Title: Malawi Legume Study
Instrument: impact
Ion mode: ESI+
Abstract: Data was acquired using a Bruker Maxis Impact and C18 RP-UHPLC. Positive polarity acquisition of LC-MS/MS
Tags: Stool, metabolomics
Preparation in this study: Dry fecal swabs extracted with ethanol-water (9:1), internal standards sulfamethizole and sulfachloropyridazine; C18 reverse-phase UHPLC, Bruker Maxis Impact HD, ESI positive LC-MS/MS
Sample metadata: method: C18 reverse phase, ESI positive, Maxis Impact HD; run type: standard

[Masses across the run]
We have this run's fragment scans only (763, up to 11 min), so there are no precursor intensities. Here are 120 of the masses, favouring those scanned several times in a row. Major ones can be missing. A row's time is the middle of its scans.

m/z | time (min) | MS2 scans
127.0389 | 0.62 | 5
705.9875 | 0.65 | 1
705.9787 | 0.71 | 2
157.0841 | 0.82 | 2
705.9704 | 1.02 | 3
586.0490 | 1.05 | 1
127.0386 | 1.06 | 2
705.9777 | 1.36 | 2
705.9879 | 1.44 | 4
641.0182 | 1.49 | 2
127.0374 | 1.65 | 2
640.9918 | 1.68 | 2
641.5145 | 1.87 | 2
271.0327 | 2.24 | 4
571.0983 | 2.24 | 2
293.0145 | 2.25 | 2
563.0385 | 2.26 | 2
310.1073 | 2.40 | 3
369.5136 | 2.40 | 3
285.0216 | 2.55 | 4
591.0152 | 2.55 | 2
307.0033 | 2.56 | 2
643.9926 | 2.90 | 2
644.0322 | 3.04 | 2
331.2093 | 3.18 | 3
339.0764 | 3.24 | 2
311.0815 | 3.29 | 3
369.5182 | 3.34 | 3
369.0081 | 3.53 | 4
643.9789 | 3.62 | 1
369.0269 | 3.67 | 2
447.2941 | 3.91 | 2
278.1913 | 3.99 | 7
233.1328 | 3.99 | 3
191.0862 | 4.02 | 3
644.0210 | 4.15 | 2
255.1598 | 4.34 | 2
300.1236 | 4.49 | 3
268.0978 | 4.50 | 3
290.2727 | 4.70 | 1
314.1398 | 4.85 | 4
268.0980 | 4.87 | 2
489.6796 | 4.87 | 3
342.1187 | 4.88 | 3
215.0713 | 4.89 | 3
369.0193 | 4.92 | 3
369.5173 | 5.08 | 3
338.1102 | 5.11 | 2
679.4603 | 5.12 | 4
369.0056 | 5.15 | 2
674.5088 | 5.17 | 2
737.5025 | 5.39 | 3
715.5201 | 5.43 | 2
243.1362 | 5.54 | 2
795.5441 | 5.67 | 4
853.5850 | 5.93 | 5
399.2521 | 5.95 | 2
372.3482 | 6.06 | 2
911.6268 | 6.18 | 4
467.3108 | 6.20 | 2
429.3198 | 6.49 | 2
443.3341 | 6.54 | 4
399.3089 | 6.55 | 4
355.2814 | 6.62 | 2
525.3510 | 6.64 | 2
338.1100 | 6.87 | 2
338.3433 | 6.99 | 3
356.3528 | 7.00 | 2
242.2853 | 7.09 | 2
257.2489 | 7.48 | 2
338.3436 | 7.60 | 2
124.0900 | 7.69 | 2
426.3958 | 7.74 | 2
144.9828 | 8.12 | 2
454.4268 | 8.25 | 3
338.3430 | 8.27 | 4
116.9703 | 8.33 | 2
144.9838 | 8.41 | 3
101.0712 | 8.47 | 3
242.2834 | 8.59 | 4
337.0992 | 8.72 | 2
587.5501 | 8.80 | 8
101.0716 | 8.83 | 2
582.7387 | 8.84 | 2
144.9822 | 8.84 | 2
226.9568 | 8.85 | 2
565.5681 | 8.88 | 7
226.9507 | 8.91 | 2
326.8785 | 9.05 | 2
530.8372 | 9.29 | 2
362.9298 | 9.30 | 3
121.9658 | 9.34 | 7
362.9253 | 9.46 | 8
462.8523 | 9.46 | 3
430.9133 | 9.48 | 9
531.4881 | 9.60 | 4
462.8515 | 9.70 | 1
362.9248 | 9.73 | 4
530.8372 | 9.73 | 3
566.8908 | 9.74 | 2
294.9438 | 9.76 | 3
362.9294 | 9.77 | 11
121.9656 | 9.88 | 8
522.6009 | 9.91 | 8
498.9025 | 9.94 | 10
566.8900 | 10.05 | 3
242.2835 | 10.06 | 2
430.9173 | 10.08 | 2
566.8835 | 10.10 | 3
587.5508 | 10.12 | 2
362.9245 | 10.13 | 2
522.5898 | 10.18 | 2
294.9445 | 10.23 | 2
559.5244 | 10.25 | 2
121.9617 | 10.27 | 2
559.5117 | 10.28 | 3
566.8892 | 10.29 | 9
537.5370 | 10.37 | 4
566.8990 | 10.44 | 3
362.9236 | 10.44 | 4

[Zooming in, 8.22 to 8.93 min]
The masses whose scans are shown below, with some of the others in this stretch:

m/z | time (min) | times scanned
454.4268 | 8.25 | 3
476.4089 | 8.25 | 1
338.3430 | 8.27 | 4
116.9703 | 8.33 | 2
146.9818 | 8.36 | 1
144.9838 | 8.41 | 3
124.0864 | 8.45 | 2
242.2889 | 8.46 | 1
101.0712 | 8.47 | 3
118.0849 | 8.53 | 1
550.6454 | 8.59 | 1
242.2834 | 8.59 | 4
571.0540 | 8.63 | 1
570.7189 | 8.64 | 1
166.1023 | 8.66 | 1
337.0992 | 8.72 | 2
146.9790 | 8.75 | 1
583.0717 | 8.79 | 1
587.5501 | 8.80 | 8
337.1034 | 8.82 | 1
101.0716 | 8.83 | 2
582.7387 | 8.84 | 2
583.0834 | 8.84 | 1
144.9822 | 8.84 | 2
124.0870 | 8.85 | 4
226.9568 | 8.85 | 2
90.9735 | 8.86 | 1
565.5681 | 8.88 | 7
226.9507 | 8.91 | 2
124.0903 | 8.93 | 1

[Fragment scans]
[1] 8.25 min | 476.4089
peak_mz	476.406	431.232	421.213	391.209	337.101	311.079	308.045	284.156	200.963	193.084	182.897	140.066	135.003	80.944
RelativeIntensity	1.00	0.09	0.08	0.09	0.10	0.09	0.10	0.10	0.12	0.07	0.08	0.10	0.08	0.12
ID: Ion formula probably C28H55NNaO3+. Another ion of the same compound would help confirm this.

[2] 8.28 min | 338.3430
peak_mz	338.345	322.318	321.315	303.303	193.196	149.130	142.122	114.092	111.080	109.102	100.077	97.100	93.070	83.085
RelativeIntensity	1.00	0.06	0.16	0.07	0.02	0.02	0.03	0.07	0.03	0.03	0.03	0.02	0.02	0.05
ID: Precursor loses NH3 to 321.315. Likely the lipid FA 22:1 amide (C22H43NO, [M+H]+).

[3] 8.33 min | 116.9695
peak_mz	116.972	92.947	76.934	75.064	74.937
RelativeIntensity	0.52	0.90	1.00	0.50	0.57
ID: Reads as inorganic or metal-containing ion.

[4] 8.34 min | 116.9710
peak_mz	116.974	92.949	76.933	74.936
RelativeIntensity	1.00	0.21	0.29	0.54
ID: Reads as inorganic or metal-containing ion.

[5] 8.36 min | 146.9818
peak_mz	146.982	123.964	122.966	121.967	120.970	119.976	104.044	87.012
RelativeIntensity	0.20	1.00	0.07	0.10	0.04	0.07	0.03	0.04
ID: Reads as inorganic or metal-containing ion.

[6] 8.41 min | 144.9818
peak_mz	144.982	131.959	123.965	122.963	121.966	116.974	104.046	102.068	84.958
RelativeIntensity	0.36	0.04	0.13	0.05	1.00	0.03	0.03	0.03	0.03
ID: Reads as inorganic or metal-containing ion.

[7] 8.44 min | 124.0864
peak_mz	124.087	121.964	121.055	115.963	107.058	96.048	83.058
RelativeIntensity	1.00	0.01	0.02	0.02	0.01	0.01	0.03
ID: The ion is C6H10N3+. A better scan would help confirm this.

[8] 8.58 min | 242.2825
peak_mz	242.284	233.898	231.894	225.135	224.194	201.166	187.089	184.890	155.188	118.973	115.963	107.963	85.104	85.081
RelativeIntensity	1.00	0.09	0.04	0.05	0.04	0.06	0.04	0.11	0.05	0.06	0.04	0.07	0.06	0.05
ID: Ion formula probably C16H36N+. A better scan would help confirm this.

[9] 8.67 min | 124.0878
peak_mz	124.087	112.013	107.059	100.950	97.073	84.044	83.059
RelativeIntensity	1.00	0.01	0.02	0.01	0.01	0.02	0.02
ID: Ion formula probably C6H10N3+. A better scan would help confirm this.

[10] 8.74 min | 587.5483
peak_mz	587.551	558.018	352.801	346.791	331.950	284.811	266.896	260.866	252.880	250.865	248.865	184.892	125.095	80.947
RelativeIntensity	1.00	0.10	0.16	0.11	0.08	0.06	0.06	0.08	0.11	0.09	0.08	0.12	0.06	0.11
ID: Ion formula probably C36H72N2NaO2+. Another ion of the same compound would help confirm this.

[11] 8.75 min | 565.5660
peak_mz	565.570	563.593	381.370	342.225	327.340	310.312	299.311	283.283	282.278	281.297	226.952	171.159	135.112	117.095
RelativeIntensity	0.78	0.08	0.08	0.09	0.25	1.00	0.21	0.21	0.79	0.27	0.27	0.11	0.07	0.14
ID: Ion formula probably C36H73N2O2+.
Chance of each structure for C36H72N2O2 [M+H]+: N-[2-(hexadecanoylamino)ethyl]octadecanamide, CCCCCCCCCCCCCCCCCC(=O)NCCNC(=O)CCCCCCCCCCCCCCC 39%; N-[4-(hexadecanoylamino)butyl]hexadecanamide, CCCCCCCCCCCCCCCC(=O)NCCCCNC(=O)CCCCCCCCCCCCCCC 6%; something else 55%

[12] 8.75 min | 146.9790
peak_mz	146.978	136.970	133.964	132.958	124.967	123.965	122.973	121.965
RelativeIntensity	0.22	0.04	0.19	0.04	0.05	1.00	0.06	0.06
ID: Reads as inorganic or metal-containing ion.

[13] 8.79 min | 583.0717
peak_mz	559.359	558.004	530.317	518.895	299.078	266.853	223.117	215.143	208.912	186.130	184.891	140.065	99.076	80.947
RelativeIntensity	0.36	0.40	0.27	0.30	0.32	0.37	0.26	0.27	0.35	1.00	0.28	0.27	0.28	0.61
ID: Reads as inorganic or metal-containing ion. A better scan would help confirm this.

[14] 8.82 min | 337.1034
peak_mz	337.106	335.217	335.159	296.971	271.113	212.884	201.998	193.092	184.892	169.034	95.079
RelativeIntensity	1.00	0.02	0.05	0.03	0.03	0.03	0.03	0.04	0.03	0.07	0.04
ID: Ion formula probably C18H18NaO5+. A better scan would help confirm this.

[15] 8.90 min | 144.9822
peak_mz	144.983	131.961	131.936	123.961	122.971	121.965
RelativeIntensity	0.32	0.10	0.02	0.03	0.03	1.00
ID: Reads as inorganic or metal-containing ion.

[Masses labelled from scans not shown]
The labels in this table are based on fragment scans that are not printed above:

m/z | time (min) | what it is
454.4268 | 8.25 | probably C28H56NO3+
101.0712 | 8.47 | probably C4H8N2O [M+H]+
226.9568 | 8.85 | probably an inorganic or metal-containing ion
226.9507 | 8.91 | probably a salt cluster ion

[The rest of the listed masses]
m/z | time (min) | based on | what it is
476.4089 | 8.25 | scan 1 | tentatively C28H55NNaO3+
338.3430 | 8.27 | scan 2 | likely FA 22:1 amide, C22H43NO [M+H]+, usually a lab contaminant
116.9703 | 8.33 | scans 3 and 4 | probably an inorganic or metal-containing ion
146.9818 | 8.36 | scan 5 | probably an inorganic or metal-containing ion
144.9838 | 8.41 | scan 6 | probably an inorganic or metal-containing ion
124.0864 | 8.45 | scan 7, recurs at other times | probably C6H10N3+ (perhaps background, or a peak's tail)
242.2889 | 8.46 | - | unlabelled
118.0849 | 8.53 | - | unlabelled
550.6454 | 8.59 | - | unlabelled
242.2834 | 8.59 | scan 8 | tentatively C16H36N+
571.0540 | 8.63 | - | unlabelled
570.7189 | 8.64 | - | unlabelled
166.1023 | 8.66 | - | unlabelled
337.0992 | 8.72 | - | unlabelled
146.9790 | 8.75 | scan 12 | probably an inorganic or metal-containing ion
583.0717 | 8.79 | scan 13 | probably an inorganic or metal-containing ion
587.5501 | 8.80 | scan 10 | tentatively C36H72N2NaO2+
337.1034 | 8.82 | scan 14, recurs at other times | tentatively C18H18NaO5+ (perhaps background, or a peak's tail)
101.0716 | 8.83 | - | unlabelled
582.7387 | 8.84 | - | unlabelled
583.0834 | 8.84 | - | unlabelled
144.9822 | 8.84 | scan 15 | probably an inorganic or metal-containing ion
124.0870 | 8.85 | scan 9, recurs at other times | tentatively C6H10N3+ (perhaps background, or a peak's tail)
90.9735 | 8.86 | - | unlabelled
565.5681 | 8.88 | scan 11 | tentatively C36H73N2O2+
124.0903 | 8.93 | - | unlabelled